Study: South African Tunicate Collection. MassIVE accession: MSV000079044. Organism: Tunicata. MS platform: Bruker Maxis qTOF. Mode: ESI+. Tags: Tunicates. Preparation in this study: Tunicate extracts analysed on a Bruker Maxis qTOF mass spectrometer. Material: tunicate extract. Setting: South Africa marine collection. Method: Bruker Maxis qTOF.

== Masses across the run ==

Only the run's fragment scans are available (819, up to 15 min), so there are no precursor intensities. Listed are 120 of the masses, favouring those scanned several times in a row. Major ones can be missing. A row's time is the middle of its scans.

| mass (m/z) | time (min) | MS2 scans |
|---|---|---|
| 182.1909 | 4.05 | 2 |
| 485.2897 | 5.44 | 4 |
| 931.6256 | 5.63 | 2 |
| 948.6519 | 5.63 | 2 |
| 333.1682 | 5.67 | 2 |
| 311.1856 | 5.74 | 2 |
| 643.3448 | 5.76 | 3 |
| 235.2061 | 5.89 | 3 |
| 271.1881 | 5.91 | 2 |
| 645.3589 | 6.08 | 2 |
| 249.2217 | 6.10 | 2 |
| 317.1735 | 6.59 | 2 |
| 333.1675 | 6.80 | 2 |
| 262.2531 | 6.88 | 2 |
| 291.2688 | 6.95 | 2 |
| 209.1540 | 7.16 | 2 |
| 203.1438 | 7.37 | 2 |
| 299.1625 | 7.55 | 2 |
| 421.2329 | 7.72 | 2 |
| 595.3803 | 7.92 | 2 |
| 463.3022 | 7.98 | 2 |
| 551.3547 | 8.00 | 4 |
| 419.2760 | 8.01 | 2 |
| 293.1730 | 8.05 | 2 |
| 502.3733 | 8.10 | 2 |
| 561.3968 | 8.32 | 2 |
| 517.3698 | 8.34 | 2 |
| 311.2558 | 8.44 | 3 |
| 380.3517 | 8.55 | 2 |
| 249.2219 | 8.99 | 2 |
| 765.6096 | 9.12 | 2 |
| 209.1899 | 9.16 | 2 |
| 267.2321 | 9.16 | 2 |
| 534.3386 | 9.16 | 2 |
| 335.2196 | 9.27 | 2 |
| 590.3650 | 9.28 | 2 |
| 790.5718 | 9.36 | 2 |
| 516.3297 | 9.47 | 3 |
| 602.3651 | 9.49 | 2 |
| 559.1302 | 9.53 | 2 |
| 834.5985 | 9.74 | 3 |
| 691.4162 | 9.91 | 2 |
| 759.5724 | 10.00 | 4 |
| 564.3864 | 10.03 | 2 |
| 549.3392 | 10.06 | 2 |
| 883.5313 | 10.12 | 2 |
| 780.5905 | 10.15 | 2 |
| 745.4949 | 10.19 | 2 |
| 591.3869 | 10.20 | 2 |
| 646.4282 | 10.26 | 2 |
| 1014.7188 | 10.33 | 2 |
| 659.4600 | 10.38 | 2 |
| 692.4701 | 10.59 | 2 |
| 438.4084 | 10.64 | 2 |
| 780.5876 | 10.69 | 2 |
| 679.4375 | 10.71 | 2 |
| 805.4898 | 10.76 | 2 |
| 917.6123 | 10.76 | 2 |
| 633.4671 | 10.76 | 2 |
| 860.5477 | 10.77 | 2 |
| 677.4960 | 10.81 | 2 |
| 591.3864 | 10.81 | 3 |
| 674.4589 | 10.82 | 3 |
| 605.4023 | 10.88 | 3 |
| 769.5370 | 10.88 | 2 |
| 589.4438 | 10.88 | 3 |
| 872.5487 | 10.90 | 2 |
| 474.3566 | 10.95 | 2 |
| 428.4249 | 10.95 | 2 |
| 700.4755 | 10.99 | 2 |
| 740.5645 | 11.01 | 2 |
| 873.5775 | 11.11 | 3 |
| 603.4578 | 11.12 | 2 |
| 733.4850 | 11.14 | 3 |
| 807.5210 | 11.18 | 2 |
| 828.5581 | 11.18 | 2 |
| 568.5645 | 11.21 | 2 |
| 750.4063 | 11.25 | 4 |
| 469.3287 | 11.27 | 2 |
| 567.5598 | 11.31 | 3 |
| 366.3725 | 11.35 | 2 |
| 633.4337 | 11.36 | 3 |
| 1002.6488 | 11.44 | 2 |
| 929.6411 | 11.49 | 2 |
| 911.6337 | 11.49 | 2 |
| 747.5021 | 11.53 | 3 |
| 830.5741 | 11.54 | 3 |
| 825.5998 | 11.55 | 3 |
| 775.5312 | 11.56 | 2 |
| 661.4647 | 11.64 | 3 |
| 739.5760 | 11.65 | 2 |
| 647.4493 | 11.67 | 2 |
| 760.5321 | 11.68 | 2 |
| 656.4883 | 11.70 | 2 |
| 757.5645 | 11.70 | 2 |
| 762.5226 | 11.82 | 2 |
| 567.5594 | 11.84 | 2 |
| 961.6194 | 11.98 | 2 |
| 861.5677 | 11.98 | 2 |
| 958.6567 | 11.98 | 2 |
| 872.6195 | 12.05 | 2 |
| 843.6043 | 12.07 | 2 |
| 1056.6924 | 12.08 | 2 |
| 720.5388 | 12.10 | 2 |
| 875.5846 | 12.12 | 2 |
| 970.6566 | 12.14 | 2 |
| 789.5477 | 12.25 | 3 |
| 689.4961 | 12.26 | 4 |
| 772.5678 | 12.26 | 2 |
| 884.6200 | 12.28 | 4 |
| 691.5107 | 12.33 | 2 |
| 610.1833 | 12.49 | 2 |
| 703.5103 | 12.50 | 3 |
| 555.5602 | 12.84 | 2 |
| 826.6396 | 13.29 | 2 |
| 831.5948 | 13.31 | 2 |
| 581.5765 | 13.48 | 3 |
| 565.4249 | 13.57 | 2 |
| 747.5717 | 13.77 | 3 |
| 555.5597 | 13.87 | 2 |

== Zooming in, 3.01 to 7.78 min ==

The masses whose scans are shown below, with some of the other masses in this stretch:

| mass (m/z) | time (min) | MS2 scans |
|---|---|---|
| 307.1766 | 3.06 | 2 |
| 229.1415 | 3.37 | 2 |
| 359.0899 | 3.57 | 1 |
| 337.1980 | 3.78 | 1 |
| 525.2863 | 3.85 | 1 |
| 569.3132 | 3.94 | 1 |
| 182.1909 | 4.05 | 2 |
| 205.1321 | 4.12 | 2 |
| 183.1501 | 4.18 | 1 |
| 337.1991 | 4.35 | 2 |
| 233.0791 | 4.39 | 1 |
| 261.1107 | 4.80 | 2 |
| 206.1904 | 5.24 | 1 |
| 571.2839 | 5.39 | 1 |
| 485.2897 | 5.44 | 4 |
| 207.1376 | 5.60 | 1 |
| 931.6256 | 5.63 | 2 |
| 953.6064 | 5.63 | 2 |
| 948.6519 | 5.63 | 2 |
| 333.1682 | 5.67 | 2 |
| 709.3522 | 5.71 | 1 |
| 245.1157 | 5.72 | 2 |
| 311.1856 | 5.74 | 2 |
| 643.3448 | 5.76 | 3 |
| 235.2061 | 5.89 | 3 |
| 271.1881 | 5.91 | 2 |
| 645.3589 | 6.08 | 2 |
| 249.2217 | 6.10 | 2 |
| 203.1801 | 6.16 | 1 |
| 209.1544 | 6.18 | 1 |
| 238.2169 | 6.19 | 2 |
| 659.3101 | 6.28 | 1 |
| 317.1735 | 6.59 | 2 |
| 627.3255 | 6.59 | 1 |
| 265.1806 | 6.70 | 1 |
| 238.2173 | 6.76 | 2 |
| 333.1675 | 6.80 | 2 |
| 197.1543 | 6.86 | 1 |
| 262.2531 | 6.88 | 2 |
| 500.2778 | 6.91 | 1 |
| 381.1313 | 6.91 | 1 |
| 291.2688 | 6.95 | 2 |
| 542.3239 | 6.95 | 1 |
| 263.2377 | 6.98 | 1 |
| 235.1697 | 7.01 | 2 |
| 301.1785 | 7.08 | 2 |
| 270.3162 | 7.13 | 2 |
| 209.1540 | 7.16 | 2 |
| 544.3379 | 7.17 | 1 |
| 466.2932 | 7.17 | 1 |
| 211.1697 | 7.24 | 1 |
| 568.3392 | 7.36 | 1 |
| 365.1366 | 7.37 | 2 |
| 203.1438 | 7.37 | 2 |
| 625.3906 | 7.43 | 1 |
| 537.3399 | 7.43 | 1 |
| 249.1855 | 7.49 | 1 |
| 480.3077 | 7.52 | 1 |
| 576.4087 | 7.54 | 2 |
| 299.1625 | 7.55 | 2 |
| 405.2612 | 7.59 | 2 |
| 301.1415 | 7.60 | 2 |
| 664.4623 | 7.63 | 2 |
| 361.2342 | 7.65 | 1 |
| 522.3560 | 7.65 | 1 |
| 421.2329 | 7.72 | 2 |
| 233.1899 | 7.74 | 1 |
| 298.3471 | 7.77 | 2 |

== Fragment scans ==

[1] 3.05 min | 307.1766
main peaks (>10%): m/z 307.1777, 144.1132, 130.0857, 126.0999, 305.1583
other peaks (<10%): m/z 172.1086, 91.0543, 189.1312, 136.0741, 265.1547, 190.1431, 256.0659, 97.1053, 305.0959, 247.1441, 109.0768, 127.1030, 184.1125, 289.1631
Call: Ion C15H23N4O3+, likely [M+H]+ of C15H22N4O3; structure open. Confidence 0.81.
Peaks:
  91.0543 C7H7+
  109.0768 C6H9N2+ (C9H14N2O3 lost)
  130.0857 C6H12NO2+ (C9H11N3O lost)
  144.1132 C6H14N3O+ (C9H9NO2 lost)
  172.1086 C7H14N3O2+ (C8H9NO lost)
  184.1125 C13H14N+ (C2H9N3O3 lost)
  190.1431 C9H20NO3+ (C6H3N3 lost)
  247.1441 C14H19N2O2+ (CH4N2O lost)
  265.1547 C14H21N2O3+ (CH2N2 lost)
  307.1777 precursor

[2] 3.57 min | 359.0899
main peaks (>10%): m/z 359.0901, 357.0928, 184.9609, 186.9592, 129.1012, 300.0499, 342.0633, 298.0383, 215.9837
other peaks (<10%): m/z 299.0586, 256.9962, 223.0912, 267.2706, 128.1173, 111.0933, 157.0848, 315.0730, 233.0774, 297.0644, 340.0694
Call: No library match. Formula: undetermined. Losses from the precursor: NH3 to 342.0633. Fragments with one fitting formula: 128.1173 C6H14N3+.

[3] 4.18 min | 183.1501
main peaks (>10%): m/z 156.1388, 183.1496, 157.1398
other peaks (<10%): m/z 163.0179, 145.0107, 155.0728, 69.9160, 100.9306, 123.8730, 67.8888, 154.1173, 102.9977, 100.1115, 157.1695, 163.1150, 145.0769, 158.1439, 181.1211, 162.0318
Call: Ion C10H19N2O+, likely [M+H]+ of C10H18N2O; structure open. This scan alone may not settle the call. Confidence 0.89.
Peaks:
  156.1388 C9H18NO+ (HCN lost)
  183.1496 precursor

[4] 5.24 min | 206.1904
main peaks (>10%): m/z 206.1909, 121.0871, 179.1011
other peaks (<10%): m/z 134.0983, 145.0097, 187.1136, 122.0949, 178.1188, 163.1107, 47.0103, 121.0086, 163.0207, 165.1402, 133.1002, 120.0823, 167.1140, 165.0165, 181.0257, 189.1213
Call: Ion C14H24N+, likely [M+H]+ of C14H23N; structure open.

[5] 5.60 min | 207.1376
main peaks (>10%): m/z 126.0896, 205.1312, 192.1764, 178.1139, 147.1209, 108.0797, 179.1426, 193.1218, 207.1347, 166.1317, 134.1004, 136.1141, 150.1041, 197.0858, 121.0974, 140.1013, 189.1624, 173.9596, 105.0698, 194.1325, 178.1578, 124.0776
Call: Best ion formula, uncertain: C13H19O2+. Much of the strong signal is not assigned to this ion.

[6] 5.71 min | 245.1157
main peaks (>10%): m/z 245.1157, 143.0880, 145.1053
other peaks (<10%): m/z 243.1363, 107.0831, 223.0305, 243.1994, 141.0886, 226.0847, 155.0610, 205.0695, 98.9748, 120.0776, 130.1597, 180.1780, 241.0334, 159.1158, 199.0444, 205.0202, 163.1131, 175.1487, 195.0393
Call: Composition C13H18NaO3+; not identified further. This ion alone may not settle the call.

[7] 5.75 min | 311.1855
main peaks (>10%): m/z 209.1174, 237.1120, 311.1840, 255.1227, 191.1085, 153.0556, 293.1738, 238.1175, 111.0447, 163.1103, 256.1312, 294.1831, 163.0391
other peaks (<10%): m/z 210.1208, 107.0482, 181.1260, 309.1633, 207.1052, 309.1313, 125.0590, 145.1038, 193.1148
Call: Ion C17H27O5+, likely [M+H]+ of C17H26O5; structure open. Confidence 0.79.
Peaks:
  107.0482 C7H7O+
  111.0447 C6H7O2+
  125.0590 C7H9O2+ (C10H18O3 lost)
  153.0556 C8H9O3+ (C9H18O2 lost)
  163.0391 C9H7O3+
  191.1085 C12H15O2+ (C5H12O3 lost)
  209.1174 C12H17O3+ (C5H10O2 lost)
  237.1120 C13H17O4+ (C4H10O lost)
  255.1227 C13H19O5+ (C4H8 lost)
  293.1738 C17H25O4+ (H2O lost)
  311.1840 precursor

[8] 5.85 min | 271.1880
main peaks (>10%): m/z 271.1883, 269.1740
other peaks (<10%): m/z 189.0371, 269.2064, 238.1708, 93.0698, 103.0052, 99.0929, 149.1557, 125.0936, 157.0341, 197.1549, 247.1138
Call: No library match. Formula: undetermined.

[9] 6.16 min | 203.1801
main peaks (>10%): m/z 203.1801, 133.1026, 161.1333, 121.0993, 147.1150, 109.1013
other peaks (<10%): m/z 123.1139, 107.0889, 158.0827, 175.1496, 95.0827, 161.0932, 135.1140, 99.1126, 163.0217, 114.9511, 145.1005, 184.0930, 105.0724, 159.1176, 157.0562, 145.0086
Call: Composition C15H23+; not identified further.

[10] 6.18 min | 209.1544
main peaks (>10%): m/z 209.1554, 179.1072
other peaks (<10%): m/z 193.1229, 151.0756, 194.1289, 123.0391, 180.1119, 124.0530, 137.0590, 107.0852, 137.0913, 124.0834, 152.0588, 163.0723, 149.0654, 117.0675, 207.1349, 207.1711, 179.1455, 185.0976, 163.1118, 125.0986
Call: Best ion formula, uncertain: C13H21O2+.

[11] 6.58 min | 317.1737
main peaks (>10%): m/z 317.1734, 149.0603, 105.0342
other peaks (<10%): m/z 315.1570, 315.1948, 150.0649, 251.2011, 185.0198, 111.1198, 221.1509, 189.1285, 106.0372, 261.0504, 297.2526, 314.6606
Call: Best ion formula, uncertain: C17H26NaO4+. Confidence 0.67.
Peaks:
  105.0342 C7H5O+
  149.0603 C9H9O2+ (C8H17NaO2 lost)
  317.1734 precursor

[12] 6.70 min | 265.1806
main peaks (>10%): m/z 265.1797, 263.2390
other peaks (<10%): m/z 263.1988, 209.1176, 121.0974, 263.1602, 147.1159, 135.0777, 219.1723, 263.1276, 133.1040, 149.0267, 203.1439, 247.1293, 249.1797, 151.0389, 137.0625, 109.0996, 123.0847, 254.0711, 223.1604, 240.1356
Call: Best ion formula, uncertain: C16H25O3+. This scan alone may not settle the call.

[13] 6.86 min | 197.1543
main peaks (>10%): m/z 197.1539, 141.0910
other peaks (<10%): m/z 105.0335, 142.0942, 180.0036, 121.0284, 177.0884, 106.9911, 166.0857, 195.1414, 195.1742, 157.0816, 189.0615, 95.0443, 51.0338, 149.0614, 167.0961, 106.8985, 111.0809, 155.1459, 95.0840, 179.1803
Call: Ion C12H21O2+, likely [M+H]+ of C12H20O2; structure open. Confidence 0.80.
Peaks:
  111.0809 C7H11O+ (C5H10O lost)
  141.0910 C8H13O2+ (C4H8 lost)
  197.1539 precursor

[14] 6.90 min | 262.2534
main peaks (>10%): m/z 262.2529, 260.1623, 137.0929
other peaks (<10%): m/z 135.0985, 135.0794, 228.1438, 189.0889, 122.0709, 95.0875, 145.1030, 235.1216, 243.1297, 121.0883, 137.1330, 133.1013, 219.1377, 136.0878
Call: Best ion formula, uncertain: C18H32N+. This scan alone may not settle the call.

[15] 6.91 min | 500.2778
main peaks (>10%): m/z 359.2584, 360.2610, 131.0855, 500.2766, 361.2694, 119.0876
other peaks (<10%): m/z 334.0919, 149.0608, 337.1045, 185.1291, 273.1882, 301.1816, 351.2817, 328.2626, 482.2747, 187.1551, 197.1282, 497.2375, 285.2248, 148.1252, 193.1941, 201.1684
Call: LPE 20:5, C25H42NO7P, [M+H]+; lysophosphatidylethanolamine by its class-specific fragments.
Peaks:
  131.0855 C10H11+
  149.0608 C9H9O2+
  193.1941 C14H25+
  301.1816 C19H25O3+
  328.2626 C22H34NO+ (C3H9O6P lost)
  359.2584 C23H35O3+ (C2H8NO4P lost)
  500.2766 precursor

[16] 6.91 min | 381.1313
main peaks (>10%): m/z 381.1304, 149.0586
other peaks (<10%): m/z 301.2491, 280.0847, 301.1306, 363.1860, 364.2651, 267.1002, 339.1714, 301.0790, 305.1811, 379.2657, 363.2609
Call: Best ion formula, uncertain: C20H22NaO6+. This scan alone may not settle the call.

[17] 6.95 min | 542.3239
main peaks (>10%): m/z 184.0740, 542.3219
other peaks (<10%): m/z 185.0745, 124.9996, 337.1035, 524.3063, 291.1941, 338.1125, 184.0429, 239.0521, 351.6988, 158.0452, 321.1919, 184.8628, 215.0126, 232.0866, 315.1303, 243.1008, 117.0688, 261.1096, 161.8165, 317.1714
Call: Likely the lipid LPC 20:5 (C28H48NO7P, [M+H]+). Confidence 0.80.
Peaks:
  124.9996 C2H6O4P+
  184.0740 C5H15NO4P+
  542.3219 precursor

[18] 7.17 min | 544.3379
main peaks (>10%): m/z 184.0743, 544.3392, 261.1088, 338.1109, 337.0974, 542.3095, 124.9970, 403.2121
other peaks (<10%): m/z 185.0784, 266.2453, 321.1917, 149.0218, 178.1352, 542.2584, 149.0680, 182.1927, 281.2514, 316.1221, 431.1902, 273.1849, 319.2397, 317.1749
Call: Ion C28H51NO7P+, likely [M+H]+ of C28H50NO7P; structure open. Confidence 0.73. Likely class: Glycerophospholipids.
Peaks:
  184.0743 C5H15NO4P+
  261.1088 C8H22O7P+
  273.1849 C18H25O2+
  317.1749 C12H30O7P+
  319.2397 C17H36O3P+
  544.3392 precursor

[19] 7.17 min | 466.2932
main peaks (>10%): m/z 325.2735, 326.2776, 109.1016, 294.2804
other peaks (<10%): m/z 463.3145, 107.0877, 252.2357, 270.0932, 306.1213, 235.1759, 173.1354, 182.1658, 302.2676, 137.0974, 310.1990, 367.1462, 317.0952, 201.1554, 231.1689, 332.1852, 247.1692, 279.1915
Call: Fragments are those of a lysophosphatidylethanolamine. Mass fits LPE 17:1, C22H44NO7P, as [M+H]+. The chain is known only by its carbons and double bonds.
Peaks:
  109.1016 C8H13+
  137.0974 C9H13O+
  247.1692 C16H23O2+
  294.2804 C19H36NO+ (C3H9O6P lost)
  302.2676 C17H36NO3+ (C5H9O4P lost)
  325.2735 C20H37O3+ (C2H8NO4P lost)
  332.1852 C12H31NO7P+ (C10H14 lost)

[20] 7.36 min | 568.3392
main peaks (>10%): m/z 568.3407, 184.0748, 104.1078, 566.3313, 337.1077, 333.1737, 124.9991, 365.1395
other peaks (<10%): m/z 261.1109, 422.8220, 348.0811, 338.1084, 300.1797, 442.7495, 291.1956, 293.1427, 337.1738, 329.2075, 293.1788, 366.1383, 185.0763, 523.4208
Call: lysophosphatidylcholine; LPC 22:6; C30H50NO7P; [M+H]+.
Peaks:
  104.1078 C5H14NO+
  124.9991 C2H6O4P+
  291.1956 C18H27O3+
  329.2075 C14H34O6P+
  568.3407 precursor

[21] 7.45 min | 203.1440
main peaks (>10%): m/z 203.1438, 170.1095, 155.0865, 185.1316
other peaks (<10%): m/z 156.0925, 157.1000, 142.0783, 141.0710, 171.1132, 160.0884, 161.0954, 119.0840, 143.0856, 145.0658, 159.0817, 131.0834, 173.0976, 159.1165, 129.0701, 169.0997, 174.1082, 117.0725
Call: Composition C14H19O+; not identified further. Confidence 1.00.
Peaks:
  129.0701 C10H9+ (C4H10O lost)
  141.0710 C11H9+
  143.0856 C11H11+ (C3H8O lost)
  145.0658 C10H9O+ (C4H10 lost)
  155.0865 C12H11+
  159.0817 C11H11O+ (C3H8 lost)
  159.1165 C12H15+ (C2H4O lost)
  161.0954 C11H13O+ (C3H6 lost)
  173.0976 C12H13O+ (C2H6 lost)
  185.1316 C14H17+ (H2O lost)
  203.1438 precursor

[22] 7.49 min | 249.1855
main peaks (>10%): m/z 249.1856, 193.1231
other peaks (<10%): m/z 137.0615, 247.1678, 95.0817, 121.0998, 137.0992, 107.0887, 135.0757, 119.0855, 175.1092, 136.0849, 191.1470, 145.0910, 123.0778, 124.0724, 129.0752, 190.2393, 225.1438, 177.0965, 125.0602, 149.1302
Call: Ion C16H25O2+, likely [M+H]+ of C16H24O2; structure open.

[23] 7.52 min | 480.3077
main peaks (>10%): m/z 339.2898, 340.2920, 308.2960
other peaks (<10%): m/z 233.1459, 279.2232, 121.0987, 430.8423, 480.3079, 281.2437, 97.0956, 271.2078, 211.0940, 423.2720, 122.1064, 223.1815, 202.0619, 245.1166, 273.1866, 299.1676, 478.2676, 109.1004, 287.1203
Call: Lipid: LPE 18:1 (C23H46NO7P, [M+H]+).
Peaks:
  109.1004 C8H13+
  202.0619 C8H13NO3P+
  308.2960 C20H38NO+ (C3H9O6P lost)
  339.2898 C21H39O3+ (C2H8NO4P lost)
  480.3079 precursor

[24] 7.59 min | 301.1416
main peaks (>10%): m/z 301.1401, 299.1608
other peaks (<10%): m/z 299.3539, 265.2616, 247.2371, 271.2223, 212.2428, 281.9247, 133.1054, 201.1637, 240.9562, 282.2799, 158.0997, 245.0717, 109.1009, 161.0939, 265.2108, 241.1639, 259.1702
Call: Best ion formula, uncertain: C16H22NaO4+. This scan alone may not settle the call.

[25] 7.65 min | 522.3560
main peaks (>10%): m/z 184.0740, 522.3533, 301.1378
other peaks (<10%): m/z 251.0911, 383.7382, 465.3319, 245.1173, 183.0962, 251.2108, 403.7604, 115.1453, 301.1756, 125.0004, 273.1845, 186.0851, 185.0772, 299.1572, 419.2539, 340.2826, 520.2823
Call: Composition C26H53NO7P+; not identified further. Confidence 0.99. Likely class: Glycerophospholipids.
Peaks:
  125.0004 C2H6O4P+
  184.0740 C5H15NO4P+
  273.1845 C18H25O2+
  301.1756 C12H30O6P+
  340.2826 C20H38NO3+ (C6H15O4P lost)
  419.2539 C21H40O6P+ (C5H13NO lost)
  465.3319 C24H50O6P+ (C2H3NO lost)
  522.3533 precursor

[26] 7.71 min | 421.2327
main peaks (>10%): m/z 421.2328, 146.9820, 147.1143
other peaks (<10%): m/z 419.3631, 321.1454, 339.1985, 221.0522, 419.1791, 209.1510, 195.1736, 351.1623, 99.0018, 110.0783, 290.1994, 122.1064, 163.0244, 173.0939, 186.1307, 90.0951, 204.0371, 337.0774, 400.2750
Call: Tentatively Tri(butoxyethyl)phosphate, CCCCOCCOP(=O)(OCCOCCCC)OCCOCCCC (C18H39O7P, [M+Na]+).

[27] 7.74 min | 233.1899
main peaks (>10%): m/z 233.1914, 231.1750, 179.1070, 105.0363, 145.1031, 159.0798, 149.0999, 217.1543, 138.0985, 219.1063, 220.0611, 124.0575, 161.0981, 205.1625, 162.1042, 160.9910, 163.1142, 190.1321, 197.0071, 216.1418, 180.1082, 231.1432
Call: Best ion formula, uncertain: C16H25O+. Much of the strong signal is not assigned to this ion.

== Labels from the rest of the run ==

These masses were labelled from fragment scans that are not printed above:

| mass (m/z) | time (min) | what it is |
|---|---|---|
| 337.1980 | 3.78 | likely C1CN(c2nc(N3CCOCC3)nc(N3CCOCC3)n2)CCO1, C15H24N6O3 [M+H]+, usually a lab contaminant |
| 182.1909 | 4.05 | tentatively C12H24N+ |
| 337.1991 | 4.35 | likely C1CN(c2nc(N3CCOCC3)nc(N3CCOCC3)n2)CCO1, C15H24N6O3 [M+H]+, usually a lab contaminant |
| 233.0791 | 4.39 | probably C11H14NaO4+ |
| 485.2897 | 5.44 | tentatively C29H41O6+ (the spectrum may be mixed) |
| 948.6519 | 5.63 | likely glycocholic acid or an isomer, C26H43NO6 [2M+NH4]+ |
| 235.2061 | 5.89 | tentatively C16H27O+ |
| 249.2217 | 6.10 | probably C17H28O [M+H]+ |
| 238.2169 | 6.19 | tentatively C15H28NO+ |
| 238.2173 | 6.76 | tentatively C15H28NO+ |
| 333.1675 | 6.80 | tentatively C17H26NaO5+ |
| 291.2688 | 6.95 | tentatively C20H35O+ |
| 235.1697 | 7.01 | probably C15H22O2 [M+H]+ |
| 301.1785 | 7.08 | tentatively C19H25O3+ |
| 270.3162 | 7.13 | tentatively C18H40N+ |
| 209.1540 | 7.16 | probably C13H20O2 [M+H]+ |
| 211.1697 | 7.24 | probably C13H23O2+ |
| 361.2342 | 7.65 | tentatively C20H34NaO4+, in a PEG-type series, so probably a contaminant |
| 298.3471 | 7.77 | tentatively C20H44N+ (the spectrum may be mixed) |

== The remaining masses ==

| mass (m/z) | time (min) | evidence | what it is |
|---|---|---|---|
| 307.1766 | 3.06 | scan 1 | probably C15H22N4O3 [M+H]+ |
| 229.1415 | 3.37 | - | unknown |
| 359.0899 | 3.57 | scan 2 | unknown |
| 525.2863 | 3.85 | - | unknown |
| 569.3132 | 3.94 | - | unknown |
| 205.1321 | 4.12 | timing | probably [M+Na]+ of the molecule that gives 183.1501 (C10H18N2O) |
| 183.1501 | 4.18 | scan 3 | probably C10H18N2O [M+H]+ |
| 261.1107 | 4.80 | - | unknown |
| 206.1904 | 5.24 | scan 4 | probably C14H23N [M+H]+ |
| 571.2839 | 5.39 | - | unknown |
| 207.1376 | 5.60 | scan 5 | tentatively C13H19O2+ (the spectrum may be mixed) |
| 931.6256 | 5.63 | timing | probably [2M+H]+ of the molecule that gives 948.6519 (likely glycocholic acid or an isomer) |
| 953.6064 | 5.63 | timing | probably [2M+Na]+ of the molecule that gives 948.6519 (likely glycocholic acid or an isomer) |
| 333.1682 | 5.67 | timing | probably [M+Na]+ of the molecule that gives 311.1856 (C17H26O5) |
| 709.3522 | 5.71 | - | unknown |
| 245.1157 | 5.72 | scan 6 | probably C13H18NaO3+ |
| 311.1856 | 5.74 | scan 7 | probably C17H26O5 [M+H]+ |
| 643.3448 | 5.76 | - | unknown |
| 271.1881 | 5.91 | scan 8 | unknown |
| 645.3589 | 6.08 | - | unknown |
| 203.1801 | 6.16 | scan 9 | probably C15H23+ |
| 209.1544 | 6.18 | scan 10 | tentatively C13H21O2+ |
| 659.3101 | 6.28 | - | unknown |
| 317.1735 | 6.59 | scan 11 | tentatively C17H26NaO4+ |
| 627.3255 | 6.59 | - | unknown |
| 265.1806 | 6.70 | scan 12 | tentatively C16H25O3+ |
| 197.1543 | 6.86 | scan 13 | probably C12H20O2 [M+H]+ |
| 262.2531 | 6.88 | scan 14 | tentatively C18H32N+ |
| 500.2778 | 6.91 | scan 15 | LPE 20:5, C25H42NO7P [M+H]+ |
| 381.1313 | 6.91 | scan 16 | tentatively C20H22NaO6+ |
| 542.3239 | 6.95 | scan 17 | likely LPC 20:5, C28H48NO7P [M+H]+ |
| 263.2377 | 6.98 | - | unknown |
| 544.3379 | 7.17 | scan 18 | probably C28H50NO7P [M+H]+ |
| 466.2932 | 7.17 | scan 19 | LPE 17:1, C22H44NO7P [M+H]+ |
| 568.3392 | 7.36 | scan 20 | LPC 22:6, C30H50NO7P [M+H]+ |
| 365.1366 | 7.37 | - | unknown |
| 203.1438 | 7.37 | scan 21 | C14H19O+ |
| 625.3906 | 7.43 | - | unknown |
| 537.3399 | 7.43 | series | likely an ethoxylated polymer, one of a series 44.026 Da apart in neutral mass |
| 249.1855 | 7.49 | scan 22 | probably C16H24O2 [M+H]+ |
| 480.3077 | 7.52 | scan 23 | LPE 18:1, C23H46NO7P [M+H]+ |
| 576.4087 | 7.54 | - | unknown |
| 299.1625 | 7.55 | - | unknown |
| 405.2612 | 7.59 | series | likely an ethoxylated polymer, one of a series 44.026 Da apart in neutral mass |
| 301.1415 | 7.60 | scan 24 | tentatively C16H22NaO4+ |
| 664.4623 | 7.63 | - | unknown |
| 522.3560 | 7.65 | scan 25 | C26H53NO7P+ |
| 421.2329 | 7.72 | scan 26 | tentatively Tri(butoxyethyl)phosphate, C18H39O7P [M+Na]+, usually a lab contaminant |
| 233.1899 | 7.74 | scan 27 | tentatively C16H25O+ (the spectrum may be mixed) |

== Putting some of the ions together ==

- At 4.18 min, 2 masses probably come from one molecule, C10H18N2O: 183.1501 [M+H]+ and 205.1321 [M+Na]+.
- At 5.63 min, 3 masses probably come from one molecule, likely glycocholic acid or an isomer (C26H43NO6): 948.6519 [2M+NH4]+, 931.6256 [2M+H]+ and 953.6064 [2M+Na]+.
- At 5.74 min, 2 masses probably come from one molecule, C17H26O5: 311.1856 [M+H]+ and 333.1682 [M+Na]+.